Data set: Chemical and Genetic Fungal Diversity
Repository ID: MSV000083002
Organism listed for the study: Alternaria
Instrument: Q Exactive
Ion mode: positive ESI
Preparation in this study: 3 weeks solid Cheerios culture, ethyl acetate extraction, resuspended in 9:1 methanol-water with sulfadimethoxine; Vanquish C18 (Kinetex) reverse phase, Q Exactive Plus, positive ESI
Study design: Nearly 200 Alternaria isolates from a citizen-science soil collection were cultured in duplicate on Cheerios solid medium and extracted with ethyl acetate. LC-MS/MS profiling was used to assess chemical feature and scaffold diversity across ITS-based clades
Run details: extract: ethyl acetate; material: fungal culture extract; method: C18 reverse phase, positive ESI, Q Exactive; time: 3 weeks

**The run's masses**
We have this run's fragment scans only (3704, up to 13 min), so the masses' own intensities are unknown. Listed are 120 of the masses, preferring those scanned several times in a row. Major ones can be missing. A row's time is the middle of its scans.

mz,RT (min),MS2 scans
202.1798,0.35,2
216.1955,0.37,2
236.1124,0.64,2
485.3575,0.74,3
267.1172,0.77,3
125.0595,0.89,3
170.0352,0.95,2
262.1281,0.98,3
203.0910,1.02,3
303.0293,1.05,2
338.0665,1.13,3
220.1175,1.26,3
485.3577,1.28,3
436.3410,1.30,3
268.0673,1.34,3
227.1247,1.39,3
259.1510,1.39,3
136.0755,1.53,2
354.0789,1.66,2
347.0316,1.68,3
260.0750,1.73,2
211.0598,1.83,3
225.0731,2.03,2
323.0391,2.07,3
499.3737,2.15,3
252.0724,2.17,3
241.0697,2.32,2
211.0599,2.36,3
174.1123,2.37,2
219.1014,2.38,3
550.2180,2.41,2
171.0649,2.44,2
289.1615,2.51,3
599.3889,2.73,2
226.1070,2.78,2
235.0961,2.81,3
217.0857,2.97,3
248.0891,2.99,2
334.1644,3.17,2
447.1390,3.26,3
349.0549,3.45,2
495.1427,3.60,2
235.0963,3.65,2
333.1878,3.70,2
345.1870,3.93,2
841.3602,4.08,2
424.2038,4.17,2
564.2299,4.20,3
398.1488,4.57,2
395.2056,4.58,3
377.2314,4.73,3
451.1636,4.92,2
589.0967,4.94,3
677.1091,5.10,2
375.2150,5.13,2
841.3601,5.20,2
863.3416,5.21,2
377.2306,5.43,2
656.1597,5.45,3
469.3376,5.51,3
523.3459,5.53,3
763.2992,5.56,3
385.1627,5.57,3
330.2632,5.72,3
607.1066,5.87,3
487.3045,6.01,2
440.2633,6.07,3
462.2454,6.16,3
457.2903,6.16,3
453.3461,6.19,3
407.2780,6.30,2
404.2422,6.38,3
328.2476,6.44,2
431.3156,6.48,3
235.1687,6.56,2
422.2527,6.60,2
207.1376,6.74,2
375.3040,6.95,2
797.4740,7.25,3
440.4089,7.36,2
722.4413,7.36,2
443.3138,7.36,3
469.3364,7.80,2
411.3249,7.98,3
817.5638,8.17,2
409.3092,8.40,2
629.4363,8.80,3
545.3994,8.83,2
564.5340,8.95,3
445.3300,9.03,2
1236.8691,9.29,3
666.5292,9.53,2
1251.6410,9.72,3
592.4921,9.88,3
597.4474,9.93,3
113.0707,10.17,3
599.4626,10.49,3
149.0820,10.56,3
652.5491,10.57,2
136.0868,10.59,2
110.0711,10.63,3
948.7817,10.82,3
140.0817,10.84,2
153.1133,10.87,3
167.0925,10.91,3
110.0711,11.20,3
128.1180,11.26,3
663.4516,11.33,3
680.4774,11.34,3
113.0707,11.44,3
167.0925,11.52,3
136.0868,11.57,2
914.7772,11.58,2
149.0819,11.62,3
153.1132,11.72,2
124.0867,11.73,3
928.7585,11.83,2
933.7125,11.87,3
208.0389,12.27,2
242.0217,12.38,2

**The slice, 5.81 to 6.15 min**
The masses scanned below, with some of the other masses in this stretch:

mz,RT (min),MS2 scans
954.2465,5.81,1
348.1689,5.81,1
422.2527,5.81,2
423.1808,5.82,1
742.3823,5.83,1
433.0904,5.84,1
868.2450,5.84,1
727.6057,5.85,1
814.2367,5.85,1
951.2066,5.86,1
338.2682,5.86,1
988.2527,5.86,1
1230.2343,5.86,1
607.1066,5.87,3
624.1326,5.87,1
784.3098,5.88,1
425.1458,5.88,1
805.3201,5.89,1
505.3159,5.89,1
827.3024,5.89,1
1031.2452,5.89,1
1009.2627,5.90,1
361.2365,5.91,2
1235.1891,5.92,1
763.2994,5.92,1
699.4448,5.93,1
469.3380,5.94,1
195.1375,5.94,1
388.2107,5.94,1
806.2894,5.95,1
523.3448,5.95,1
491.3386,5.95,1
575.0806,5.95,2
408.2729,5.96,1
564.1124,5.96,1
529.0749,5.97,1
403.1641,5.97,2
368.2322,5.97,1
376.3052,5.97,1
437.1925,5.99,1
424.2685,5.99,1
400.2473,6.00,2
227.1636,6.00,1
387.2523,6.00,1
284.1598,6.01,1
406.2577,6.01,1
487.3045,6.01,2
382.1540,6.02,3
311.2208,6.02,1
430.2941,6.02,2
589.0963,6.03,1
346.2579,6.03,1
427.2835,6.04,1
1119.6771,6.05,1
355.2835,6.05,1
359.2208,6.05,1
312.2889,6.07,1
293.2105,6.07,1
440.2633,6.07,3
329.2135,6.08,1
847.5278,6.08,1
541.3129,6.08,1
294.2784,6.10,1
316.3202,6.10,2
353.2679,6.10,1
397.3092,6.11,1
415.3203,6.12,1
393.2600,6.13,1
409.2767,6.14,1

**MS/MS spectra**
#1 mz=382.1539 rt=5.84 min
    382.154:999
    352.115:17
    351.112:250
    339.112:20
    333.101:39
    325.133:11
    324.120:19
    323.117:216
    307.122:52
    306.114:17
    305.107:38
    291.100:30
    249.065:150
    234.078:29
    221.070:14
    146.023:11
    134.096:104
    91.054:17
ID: Tentative: Benzomalvin-A (C24H19N3O2, [M+H]+), CN1C(=O)c2ccccc2-n2c(nc3ccccc3c2=O)C1Cc1ccccc1, or a close isomer.
Peak assignments:
  134.096 C9H12N+
  221.070 C14H9N2O+
  234.078 C15H10N2O+•
  249.065 C15H9N2O2+
  291.100 C17H13N3O2+•
  305.107 C22H13N2+ (C2H7NO2 lost)
  307.122 C22H15N2+ (C2H5NO2 lost)
  323.117 C22H15N2O+ (C2H5NO lost)
  333.101 C23H13N2O+
  351.112 C23H15N2O2+ (CH5N lost)
  382.154 C24H20N3O2+ precursor

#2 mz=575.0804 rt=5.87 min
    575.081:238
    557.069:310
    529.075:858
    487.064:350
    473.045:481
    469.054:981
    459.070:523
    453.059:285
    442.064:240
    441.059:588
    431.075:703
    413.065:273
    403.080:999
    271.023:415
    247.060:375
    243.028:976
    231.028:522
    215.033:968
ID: Ion C29H19O13+, likely [M+H]+ of C29H18O13; structure open. Estimated probability 0.92.
Peak assignments:
  215.033 C12H7O4+
  231.028 C12H7O5+
  243.028 C13H7O5+
  247.060 C13H11O5+
  403.080 C23H15O7+
  413.065 C24H13O7+
  431.075 C24H15O8+
  441.059 C25H13O8+
  459.070 C25H15O9+
  487.064 C26H15O10+ (C3H4O3 lost)
  529.075 C28H17O11+ (CH2O2 lost)
  557.069 C29H17O12+ (H2O lost)
  575.081 C29H19O13+ precursor

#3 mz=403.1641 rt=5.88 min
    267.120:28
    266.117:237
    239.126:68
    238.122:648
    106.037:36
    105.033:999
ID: Ion C24H23N2O4+, likely [M+H]+ of C24H22N2O4; structure open. Estimated probability 0.96.
Peak assignments:
  105.033 C7H5O+
  238.122 C16H16NO+
  266.117 C17H16NO2+

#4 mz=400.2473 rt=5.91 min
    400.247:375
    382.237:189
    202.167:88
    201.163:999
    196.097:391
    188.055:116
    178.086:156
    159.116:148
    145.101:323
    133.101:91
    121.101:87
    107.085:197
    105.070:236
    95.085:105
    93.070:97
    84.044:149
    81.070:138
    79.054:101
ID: [M+H]+ of Altersetin (C24H33NO4); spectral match. CC=CC=CC1C=CC2CC(C)CCC2C1(C)C(O)=C1C(=O)C(C(C)O)N=C1O Alternative with the same formula: CC=CC=CC1C=CC2CC(C)CCC2C1(C)C(=O)c1c(O)[nH]c(C(C)O)c1O.
Peak assignments:
  79.054 C6H7+
  81.070 C6H9+
  84.044 C4H6NO+
  93.070 C7H9+
  95.085 C7H11+
  105.070 C8H9+
  107.085 C8H11+
  121.101 C9H13+
  133.101 C10H13+
  145.101 C11H13+
  159.116 C12H15+
  178.086 C10H12NO2+
  196.097 C10H14NO3+
  201.163 C15H21+
  382.237 C24H32NO3+ (H2O lost)
  400.247 C24H34NO4+ precursor

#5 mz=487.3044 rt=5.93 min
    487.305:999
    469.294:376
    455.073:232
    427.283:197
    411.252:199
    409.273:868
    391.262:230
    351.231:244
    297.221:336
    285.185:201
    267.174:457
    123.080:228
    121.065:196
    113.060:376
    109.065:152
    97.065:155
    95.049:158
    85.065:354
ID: Ion formula C29H43O6+; adduct and structure open. Estimated probability 1.00.
Peak assignments:
  85.065 C5H9O+
  95.049 C6H7O+
  97.065 C6H9O+
  109.065 C7H9O+
  113.060 C6H9O2+
  121.065 C8H9O+
  123.080 C8H11O+
  267.174 C19H23O+
  285.185 C19H25O2+
  297.221 C21H29O+
  351.231 C24H31O2+
  391.262 C27H35O2+
  409.273 C27H37O3+ (C2H6O3 lost)
  411.252 C26H35O4+ (C3H8O2 lost)
  427.283 C27H39O4+ (C2H4O2 lost)
  469.294 C29H41O5+ (H2O lost)
  487.305 C29H43O6+ precursor

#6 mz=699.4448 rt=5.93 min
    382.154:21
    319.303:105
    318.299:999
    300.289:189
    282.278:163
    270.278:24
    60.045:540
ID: Small ions: 60.045 C2H6NO+.

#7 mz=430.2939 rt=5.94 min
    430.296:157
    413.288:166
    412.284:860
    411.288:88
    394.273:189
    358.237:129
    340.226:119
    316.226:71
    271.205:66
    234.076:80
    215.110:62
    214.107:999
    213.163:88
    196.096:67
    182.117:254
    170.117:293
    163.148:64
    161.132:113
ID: C26H39NO4, [M+H]+, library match (level 2). SMILES CCC(C)c1c(O)c(C(=O)C2C3C(C)CC(C)CC3C=CC2C2(C)OC2C)c(O)n1C.
Peak assignments:
  161.132 C12H17+
  163.148 C12H19+
  170.117 C9H16NO2+ from *c1c(O)c(C(C)CC)n(C)c1O
  182.117 C10H16NO2+
  196.096 C10H14NO3+ from *C(=O)c1c(O)c(C(C)CC)n(C)c1O
  213.163 C16H21+
  214.107 C10H16NO4+
  316.226 C20H30NO2+
  340.226 C22H30NO2+ (C4H10O2 lost)
  358.237 C22H32NO3+ from *C1C=CC2CC(C)CC(C)C2C1C(=O)c1c(O)c(C(C)CC)n(C)c1O
  394.273 C26H36NO2+ (2 H2O lost)
  412.284 C26H38NO3+ (H2O lost)
  430.296 C26H40NO4+ precursor

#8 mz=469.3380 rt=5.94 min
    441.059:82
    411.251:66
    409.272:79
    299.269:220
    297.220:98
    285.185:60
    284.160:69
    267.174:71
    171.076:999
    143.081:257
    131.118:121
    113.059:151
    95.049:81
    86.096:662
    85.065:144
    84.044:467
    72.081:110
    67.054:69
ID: Small ions: 171.076 C7H11N2O3+, 143.081 C6H11N2O2+, 131.118 C6H15N2O+, 113.059 C6H9O2+, 95.049 C6H7O+, 86.096 C5H12N+, 85.065 C5H9O+, 84.044 C4H6NO+, 72.081 C4H10N+, 67.054 C5H7+. Possible markers: 86.096 (leucine or isoleucine immonium), 84.044 (glutamate or glutamine fragment). Tentative formulas, best first: C24H45N4O5+ 0.11.

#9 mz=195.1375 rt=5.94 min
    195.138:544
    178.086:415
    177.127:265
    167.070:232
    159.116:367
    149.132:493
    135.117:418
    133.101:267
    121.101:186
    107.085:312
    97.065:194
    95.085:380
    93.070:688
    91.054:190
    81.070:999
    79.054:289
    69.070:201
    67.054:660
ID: Ion formula C12H19O2+; adduct and structure open. Estimated probability 1.00.
Peak assignments:
  67.054 C5H7+
  69.070 C5H9+
  79.054 C6H7+
  81.070 C6H9+
  91.054 C7H7+
  93.070 C7H9+
  95.085 C7H11+
  97.065 C6H9O+ (C6H10O lost)
  107.085 C8H11+ (C4H8O2 lost)
  121.101 C9H13+ (C3H6O2 lost)
  133.101 C10H13+ (C2H6O2 lost)
  135.117 C10H15+ (C2H4O2 lost)
  149.132 C11H17+ (CH2O2 lost)
  159.116 C12H15+ (2 H2O lost)
  177.127 C12H17O+ (H2O lost)
  195.138 C12H19O2+ precursor

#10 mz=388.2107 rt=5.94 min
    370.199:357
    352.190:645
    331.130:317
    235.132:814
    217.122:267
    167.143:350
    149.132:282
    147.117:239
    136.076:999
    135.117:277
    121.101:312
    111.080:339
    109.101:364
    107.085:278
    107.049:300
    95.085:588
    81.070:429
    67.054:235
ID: Ion formula C22H30NO5+; adduct and structure open. Estimated probability 0.99.
Peak assignments:
  67.054 C5H7+
  81.070 C6H9+
  95.085 C7H11+
  107.049 C7H7O+
  107.085 C8H11+
  109.101 C8H13+
  111.080 C7H11O+
  121.101 C9H13+
  135.117 C10H15+
  136.076 C8H10NO+
  147.117 C11H15+
  149.132 C11H17+
  167.143 C11H19O+
  217.122 C14H17O2+
  235.132 C14H19O3+
  352.190 C22H26NO3+ (2 H2O lost)

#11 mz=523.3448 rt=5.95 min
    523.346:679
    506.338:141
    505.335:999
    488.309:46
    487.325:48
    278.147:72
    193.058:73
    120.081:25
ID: Ion C25H48N4NaO6+, likely [M+Na]+ of C25H48N4O6; structure open. Estimated probability 0.99.
Peak assignments:
  193.058 C7H10N2NaO3+
  278.147 C12H21N3NaO3+
  505.335 C25H46N4NaO5+ (H2O lost)
  523.346 C25H48N4NaO6+ precursor

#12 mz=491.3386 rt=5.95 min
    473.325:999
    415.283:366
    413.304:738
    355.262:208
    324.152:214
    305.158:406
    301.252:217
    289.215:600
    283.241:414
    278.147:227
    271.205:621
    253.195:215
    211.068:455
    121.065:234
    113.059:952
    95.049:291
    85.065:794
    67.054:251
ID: Small ions: 121.065 C8H9O+, 113.059 C6H9O2+, 95.049 C6H7O+, 85.065 C5H9O+, 67.054 C5H7+.

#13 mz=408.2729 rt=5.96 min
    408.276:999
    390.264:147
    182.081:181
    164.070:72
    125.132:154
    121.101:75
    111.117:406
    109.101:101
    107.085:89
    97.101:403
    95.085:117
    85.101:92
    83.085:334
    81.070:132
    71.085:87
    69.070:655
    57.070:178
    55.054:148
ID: Ion formula C23H38NO5+; adduct and structure open. Estimated probability 0.99.
Peak assignments:
  55.054 C4H7+
  57.070 C4H9+
  69.070 C5H9+
  71.085 C5H11+
  81.070 C6H9+
  83.085 C6H11+
  85.101 C6H13+
  95.085 C7H11+
  97.101 C7H13+
  107.085 C8H11+
  109.101 C8H13+
  111.117 C8H15+
  121.101 C9H13+
  125.132 C9H17+
  164.070 C9H10NO2+
  182.081 C9H12NO3+
  390.264 C23H36NO4+ (H2O lost)
  408.276 C23H38NO5+ precursor

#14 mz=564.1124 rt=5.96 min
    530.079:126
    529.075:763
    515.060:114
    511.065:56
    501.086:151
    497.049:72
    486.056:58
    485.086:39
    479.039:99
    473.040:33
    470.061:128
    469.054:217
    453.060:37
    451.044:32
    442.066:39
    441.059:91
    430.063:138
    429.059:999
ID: Ion C28H22NO12+, likely [M+NH4]+ of C28H18O12; structure open. Estimated probability 0.98.
Peak assignments:
  429.059 C24H13O8+
  441.059 C25H13O8+
  470.061 C26H14O9+•
  511.065 C28H15O10+ (2 H2O + NH3 lost)
  515.060 C27H15O11+
  529.075 C28H17O11+ (H2O + NH3 lost)

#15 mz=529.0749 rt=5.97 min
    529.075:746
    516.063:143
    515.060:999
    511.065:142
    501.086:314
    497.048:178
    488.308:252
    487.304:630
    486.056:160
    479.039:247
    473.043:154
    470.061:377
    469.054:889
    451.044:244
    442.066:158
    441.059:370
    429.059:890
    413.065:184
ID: Comes out with scan 14, and the two masses fit one molecule, C28H18O12, as [M+NH4]+ there and [M+H-H2O]+ here. From this scan alone: Precursor loses H2O to 511.065, CH4O to 497.048, C2H4O2 to 469.054. Tentative formulas, best first: C20H21N2O13S+ 0.34.

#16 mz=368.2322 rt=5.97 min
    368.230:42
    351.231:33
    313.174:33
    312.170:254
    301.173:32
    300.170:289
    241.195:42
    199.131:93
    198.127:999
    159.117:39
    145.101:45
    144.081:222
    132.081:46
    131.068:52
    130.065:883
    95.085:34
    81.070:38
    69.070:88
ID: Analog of Tryprostatin B (CC(C)=CCc1[nH]c2ccccc2c1CC1NC(=O)C2CCCN2C1=O); mass difference +16.0313, +CH4. Ion C22H30N3O2+, neutral C22H29N3O2. The scaffold is a hypothesis.
Peak assignments:
  69.070 C5H9+
  130.065 C9H8N+
  198.127 C14H16N+
  300.170 C17H22N3O2+ (C5H8 lost)
  312.170 C18H22N3O2+ (C4H8 lost)
  368.230 C22H30N3O2+ precursor

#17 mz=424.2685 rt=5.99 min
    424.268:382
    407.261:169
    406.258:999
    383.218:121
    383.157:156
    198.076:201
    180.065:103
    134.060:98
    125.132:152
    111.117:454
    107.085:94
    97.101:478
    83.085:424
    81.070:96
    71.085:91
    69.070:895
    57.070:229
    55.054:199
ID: Ion formula C23H38NO6+; adduct and structure open. Estimated probability 0.98.
Peak assignments:
  55.054 C4H7+
  57.070 C4H9+
  69.070 C5H9+
  71.085 C5H11+
  81.070 C6H9+
  83.085 C6H11+
  97.101 C7H13+
  107.085 C8H11+
  111.117 C8H15+
  125.132 C9H17+
  134.060 C8H8NO+
  180.065 C9H10NO3+
  198.076 C9H12NO4+
  406.258 C23H36NO5+ (H2O lost)
  424.268 C23H38NO6+ precursor

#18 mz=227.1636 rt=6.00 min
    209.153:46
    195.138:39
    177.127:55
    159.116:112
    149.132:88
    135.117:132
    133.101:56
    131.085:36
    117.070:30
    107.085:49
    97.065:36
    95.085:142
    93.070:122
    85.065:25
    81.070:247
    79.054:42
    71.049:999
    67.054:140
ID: Ion formula C13H23O3+; adduct and structure open. Estimated probability 1.00. Class: Fatty Acyls.
Peak assignments:
  67.054 C5H7+
  71.049 C4H7O+
  79.054 C6H7+
  81.070 C6H9+
  93.070 C7H9+
  95.085 C7H11+
  107.085 C8H11+
  133.101 C10H13+
  135.117 C10H15+ (C3H8O3 lost)
  149.132 C11H17+ (C2H6O3 lost)
  159.116 C12H15+
  177.127 C12H17O+
  209.153 C13H21O2+ (H2O lost)

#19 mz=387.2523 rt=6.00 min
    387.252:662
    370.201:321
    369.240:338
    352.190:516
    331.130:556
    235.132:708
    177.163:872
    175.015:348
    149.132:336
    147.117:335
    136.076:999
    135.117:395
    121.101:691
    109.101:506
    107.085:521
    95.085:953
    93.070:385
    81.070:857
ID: Best ion formula, uncertain: C24H35O4+. Estimated probability 0.88.
Peak assignments:
  81.070 C6H9+
  93.070 C7H9+
  95.085 C7H11+
  107.085 C8H11+
  109.101 C8H13+
  121.101 C9H13+
  135.117 C10H15+
  147.117 C11H15+
  149.132 C11H17+
  177.163 C13H21+
  235.132 C14H19O3+
  387.252 C24H35O4+ precursor

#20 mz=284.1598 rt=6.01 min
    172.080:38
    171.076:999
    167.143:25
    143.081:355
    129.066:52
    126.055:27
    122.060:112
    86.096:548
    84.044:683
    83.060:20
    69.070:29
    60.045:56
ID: Best ion formula, uncertain: C13H22N3O4+. Estimated probability 0.58.
Peak assignments:
  60.045 C2H6NO+
  84.044 C4H6NO+
  86.096 C5H12N+
  122.060 C7H8NO+
  129.066 C5H9N2O2+
  143.081 C6H11N2O2+
  171.076 C7H11N2O3+

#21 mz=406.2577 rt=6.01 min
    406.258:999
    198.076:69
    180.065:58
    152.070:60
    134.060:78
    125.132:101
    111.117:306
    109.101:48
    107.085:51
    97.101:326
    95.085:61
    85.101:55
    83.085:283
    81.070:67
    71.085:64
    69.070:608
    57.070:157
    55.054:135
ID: Ion formula C23H36NO5+; adduct and structure open. Estimated probability 0.99.
Peak assignments:
  55.054 C4H7+
  57.070 C4H9+
  69.070 C5H9+
  71.085 C5H11+
  81.070 C6H9+
  83.085 C6H11+
  85.101 C6H13+
  95.085 C7H11+
  97.101 C7H13+
  107.085 C8H11+
  109.101 C8H13+
  111.117 C8H15+
  125.132 C9H17+
  134.060 C8H8NO+
  152.070 C8H10NO2+
  180.065 C9H10NO3+
  198.076 C9H12NO4+
  406.258 C23H36NO5+ precursor

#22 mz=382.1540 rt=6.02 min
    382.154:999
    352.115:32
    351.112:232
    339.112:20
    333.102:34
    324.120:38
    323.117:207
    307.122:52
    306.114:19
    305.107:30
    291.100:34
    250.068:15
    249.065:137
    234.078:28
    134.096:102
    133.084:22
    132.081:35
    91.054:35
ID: Likely Benzomalvin-A, CN1C(=O)c2ccccc2-n2c(nc3ccccc3c2=O)C1Cc1ccccc1 (C24H19N3O2, [M+H]+). Estimated probability 0.87. Class: Pyrimidodiazepines.
Peak assignments:
  91.054 C7H7+ benzyl/tropylium
  132.081 C9H10N+
  134.096 C9H12N+
  234.078 C15H10N2O+•
  249.065 C15H9N2O2+
  291.100 C17H13N3O2+•
  305.107 C22H13N2+ (C2H7NO2 lost)
  307.122 C22H15N2+ (C2H5NO2 lost)
  323.117 C22H15N2O+ (C2H5NO lost)
  333.102 C23H13N2O+
  339.112 C22H15N2O2+ (C2H5N lost)
  351.112 C23H15N2O2+ (CH5N lost)
  382.154 C24H20N3O2+ precursor
Candidates for C24H19N3O2 [M+H]+, with the chance of each:
  0.87 Benzomalvin-A, CN1C(=O)c2ccccc2-n2c(nc3ccccc3c2=O)C1Cc1ccccc1
  0.13 not listed

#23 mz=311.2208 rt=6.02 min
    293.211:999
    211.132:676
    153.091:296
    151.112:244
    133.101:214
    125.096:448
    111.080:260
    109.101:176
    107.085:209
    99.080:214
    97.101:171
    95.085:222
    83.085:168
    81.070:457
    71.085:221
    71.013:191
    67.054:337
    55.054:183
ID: Ion formula C18H31O4+; adduct and structure open. Estimated probability 1.00.
Peak assignments:
  55.054 C4H7+
  67.054 C5H7+
  71.013 C3H3O2+
  71.085 C5H11+
  81.070 C6H9+
  83.085 C6H11+
  95.085 C7H11+
  97.101 C7H13+
  99.080 C6H11O+
  107.085 C8H11+
  109.101 C8H13+
  111.080 C7H11O+
  125.096 C8H13O+
  133.101 C10H13+
  151.112 C10H15O+
  153.091 C9H13O2+
  211.132 C12H19O3+
  293.211 C18H29O3+ (H2O lost)

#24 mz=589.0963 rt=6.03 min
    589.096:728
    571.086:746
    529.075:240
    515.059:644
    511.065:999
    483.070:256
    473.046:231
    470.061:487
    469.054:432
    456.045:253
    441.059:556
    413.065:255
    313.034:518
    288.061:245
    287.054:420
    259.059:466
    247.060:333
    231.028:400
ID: Ion formula C30H21O13+; adduct and structure open. Estimated probability 0.99.
Peak assignments:
  231.028 C12H7O5+
  247.060 C13H11O5+
  259.059 C14H11O5+
  287.054 C15H11O6+
  288.061 C15H12O6+•
  313.034 C16H9O7+
  413.065 C24H13O7+
  441.059 C25H13O8+
  470.061 C26H14O9+•
  483.070 C27H15O9+
  511.065 C28H15O10+ (C2H6O3 lost)
  515.059 C27H15O11+ (C3H6O2 lost)
  529.075 C28H17O11+ (C2H4O2 lost)
  571.086 C30H19O12+ (H2O lost)
  589.096 C30H21O13+ precursor

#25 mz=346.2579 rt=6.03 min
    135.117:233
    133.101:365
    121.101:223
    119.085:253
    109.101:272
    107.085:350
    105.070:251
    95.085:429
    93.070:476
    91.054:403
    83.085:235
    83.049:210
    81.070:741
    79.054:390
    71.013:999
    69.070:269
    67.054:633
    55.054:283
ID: Ion C18H36NO5+, likely [M+NH4]+ of C18H32O5; structure open. Estimated probability 0.93.
Peak assignments:
  55.054 C4H7+
  67.054 C5H7+
  69.070 C5H9+
  71.013 C3H3O2+
  79.054 C6H7+
  81.070 C6H9+
  83.049 C5H7O+
  83.085 C6H11+
  91.054 C7H7+
  93.070 C7H9+
  95.085 C7H11+
  105.070 C8H9+
  107.085 C8H11+
  109.101 C8H13+
  119.085 C9H11+
  121.101 C9H13+
  133.101 C10H13+
  135.117 C10H15+

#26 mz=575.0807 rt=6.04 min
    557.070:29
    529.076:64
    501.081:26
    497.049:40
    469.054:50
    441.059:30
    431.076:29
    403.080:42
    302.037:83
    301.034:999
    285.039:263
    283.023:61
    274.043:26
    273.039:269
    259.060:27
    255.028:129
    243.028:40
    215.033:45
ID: Best ion formula, uncertain: C29H19O13+. Estimated probability 0.87.
Peak assignments:
  215.033 C12H7O4+
  273.039 C14H9O6+
  285.039 C15H9O6+
  301.034 C15H9O7+
  403.080 C23H15O7+
  529.076 C28H17O11+ (CH2O2 lost)

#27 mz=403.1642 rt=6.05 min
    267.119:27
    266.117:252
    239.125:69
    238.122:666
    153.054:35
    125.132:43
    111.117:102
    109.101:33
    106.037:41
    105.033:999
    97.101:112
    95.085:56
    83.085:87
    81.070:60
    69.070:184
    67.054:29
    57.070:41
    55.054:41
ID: Ion C24H23N2O4+, likely [M+H]+ of C24H22N2O4; structure open. Estimated probability 0.94.
Peak assignments:
  55.054 C4H7+
  57.070 C4H9+
  69.070 C5H9+
  81.070 C6H9+
  83.085 C6H11+
  95.085 C7H11+
  97.101 C7H13+
  105.033 C7H5O+
  111.117 C8H15+
  238.122 C16H16NO+
  266.117 C17H16NO2+

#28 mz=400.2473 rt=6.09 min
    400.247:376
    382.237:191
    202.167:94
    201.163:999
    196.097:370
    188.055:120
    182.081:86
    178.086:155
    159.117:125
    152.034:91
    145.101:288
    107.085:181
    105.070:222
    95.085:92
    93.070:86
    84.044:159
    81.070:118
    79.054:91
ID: Formula C24H33NO4, ion [M+H]+. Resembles Altersetin (CC=CC=CC1C=CC2CC(C)CCC2C1(C)C(O)=C1C(=O)C(C(C)O)N=C1O) but not peak for peak; possibly an isomer. Alternative with the same formula: CC=CC=CC1C=CC2CC(C)CCC2C1(C)C(=O)c1c(O)[nH]c(C(C)O)c1O.
Peak assignments:
  79.054 C6H7+
  81.070 C6H9+
  84.044 C4H6NO+
  93.070 C7H9+
  95.085 C7H11+
  105.070 C8H9+
  107.085 C8H11+
  145.101 C11H13+
  152.034 C7H6NO3+
  159.117 C12H15+
  178.086 C10H12NO2+
  182.081 C9H12NO3+
  196.097 C10H14NO3+
  201.163 C15H21+
  382.237 C24H32NO3+ (H2O lost)
  400.247 C24H34NO4+ precursor

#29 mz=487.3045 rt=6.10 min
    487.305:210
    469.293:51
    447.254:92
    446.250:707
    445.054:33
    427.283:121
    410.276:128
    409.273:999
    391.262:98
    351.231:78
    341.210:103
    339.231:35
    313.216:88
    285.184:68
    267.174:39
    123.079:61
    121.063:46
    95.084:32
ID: Ion formula C29H43O6+; adduct and structure open. Estimated probability 1.00.
Peak assignments:
  285.184 C19H25O2+
  313.216 C21H29O2+
  341.210 C22H29O3+
  351.231 C24H31O2+
  391.262 C27H35O2+
  409.273 C27H37O3+ (C2H6O3 lost)
  427.283 C27H39O4+ (C2H4O2 lost)
  469.293 C29H41O5+ (H2O lost)
  487.305 C29H43O6+ precursor

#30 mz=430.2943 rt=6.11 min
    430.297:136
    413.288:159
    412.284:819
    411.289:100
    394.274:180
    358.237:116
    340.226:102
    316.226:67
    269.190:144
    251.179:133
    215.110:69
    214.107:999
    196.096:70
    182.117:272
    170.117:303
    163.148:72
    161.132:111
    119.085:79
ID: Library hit: CCC(C)c1c(O)c(C(=O)C2C3C(C)CC(C)CC3C=CC2C2(C)OC2C)c(O)n1C; C26H39NO4; [M+H]+.
Peak assignments:
  119.085 C9H11+
  161.132 C12H17+
  163.148 C12H19+
  170.117 C9H16NO2+ from *c1c(O)c(C(C)CC)n(C)c1O
  182.117 C10H16NO2+
  196.096 C10H14NO3+ from *C(=O)c1c(O)c(C(C)CC)n(C)c1O
  214.107 C10H16NO4+
  316.226 C20H30NO2+
  340.226 C22H30NO2+ (C4H10O2 lost)
  358.237 C22H32NO3+ from *C1C=CC2CC(C)CC(C)C2C1C(=O)c1c(O)c(C(C)CC)n(C)c1O
  394.274 C26H36NO2+ (2 H2O lost)
  412.284 C26H38NO3+ (H2O lost)
  430.297 C26H40NO4+ precursor

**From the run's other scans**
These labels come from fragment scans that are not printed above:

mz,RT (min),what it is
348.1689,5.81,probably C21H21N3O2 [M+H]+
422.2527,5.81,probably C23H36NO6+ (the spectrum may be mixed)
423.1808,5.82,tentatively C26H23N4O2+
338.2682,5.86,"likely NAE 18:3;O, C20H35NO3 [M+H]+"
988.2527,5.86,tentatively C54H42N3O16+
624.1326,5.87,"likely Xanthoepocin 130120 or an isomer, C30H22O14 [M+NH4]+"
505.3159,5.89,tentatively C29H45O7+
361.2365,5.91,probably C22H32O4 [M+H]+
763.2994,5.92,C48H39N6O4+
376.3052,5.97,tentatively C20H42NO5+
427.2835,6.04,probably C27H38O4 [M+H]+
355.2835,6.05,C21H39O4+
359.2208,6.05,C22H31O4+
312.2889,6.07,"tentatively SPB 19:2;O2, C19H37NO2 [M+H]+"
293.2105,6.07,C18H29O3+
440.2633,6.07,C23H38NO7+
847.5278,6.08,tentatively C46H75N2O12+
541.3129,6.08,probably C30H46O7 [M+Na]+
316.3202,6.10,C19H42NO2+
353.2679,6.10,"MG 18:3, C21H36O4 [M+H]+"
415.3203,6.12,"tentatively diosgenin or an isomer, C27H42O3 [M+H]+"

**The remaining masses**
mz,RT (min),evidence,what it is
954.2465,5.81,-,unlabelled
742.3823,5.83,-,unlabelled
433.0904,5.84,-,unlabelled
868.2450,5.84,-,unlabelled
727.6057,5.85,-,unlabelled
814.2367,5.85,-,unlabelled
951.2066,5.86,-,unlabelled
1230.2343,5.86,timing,probably [2M+NH4]+ of the molecule that gives 624.1326 (likely Xanthoepocin 130120 or an isomer)
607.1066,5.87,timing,probably [M+H]+ of the molecule that gives 624.1326 (likely Xanthoepocin 130120 or an isomer)
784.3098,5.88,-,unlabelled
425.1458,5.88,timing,probably [M+Na]+ of the molecule that gives 403.1641 (C24H22N2O4)
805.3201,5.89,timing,probably [2M+H]+ of the molecule that gives 403.1641 (C24H22N2O4)
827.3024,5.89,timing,probably [2M+Na]+ of the molecule that gives 403.1641 (C24H22N2O4)
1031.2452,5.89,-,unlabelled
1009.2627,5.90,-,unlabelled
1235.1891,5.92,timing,probably [2M+Na]+ of the molecule that gives 624.1326 (likely Xanthoepocin 130120 or an isomer)
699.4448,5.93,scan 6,unlabelled
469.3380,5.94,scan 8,unlabelled
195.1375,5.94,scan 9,C12H19O2+
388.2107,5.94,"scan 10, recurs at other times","C22H30NO5+ (perhaps background, or a peak's tail)"
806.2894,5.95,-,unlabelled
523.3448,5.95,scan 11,probably C25H48N4O6 [M+Na]+
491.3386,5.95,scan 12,unlabelled
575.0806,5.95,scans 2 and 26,probably C29H18O13 [M+H]+
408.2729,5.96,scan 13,C23H38NO5+
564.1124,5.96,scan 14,probably C28H18O12 [M+NH4]+
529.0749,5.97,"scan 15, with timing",probably [M+H-H2O]+ of the molecule that gives 564.1124 (C28H18O12)
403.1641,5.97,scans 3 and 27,probably C24H22N2O4 [M+H]+
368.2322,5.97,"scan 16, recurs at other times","C22H30N3O2+ (perhaps background, or a peak's tail)"
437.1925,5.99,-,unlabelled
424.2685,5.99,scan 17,C23H38NO6+
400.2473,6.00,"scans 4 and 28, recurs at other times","putatively Altersetin or an isomer, C24H33NO4 [M+H]+ (perhaps background, or a peak's tail)"
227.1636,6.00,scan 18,C13H23O3+
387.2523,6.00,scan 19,tentatively C24H35O4+
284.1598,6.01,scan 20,tentatively C13H22N3O4+
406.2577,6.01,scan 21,C23H36NO5+
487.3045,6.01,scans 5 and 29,C29H43O6+
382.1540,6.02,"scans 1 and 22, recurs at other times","likely Benzomalvin-A, C24H19N3O2 [M+H]+ (perhaps background, or a peak's tail)"
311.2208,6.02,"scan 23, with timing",probably [M+H-H2O]+ of the molecule that gives 346.2579 (C18H32O5)
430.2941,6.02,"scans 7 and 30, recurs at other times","putatively CCC(C)c1c(O)c(C(=O)C2C3C(C)CC(C)CC3C=CC2C2(C)OC2C)c(O)n1C, C26H39NO4 [M+H]+ (perhaps background, or a peak's tail)"
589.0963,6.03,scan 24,C30H21O13+
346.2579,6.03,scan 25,probably C18H32O5 [M+NH4]+
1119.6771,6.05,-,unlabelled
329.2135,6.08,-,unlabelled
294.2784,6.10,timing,probably [M+H-H2O]+ of the molecule that gives 312.2889 (tentatively SPB 19:2;O2)
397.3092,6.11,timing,probably [M+H-H2O]+ of the molecule that gives 415.3203 (tentatively diosgenin or an isomer)
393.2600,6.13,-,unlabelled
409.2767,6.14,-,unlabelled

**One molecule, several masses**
- At 5.87 min, 4 masses probably come from one molecule, likely Xanthoepocin 130120 or an isomer (C30H22O14): 624.1326 [M+NH4]+, 607.1066 [M+H]+, 1235.1891 [2M+Na]+ and 1230.2343 [2M+NH4]+.
- At 5.96 min, 2 masses probably come from one molecule, C28H18O12: 564.1124 [M+NH4]+ and 529.0749 [M+H-H2O]+.
- At 5.97 min, 4 masses probably come from one molecule, C24H22N2O4: 403.1641 [M+H]+, 425.1458 [M+Na]+, 805.3201 [2M+H]+ and 827.3024 [2M+Na]+.
- At 6.03 min, 2 masses probably come from one molecule, C18H32O5: 346.2579 [M+NH4]+ and 311.2208 [M+H-H2O]+.
- At 6.07 min, 2 masses probably come from one molecule, tentatively SPB 19:2;O2 (C19H37NO2): 312.2889 [M+H]+ and 294.2784 [M+H-H2O]+.
- At 6.12 min, 2 masses probably come from one molecule, tentatively diosgenin or an isomer (C27H42O3): 415.3203 [M+H]+ and 397.3092 [M+H-H2O]+.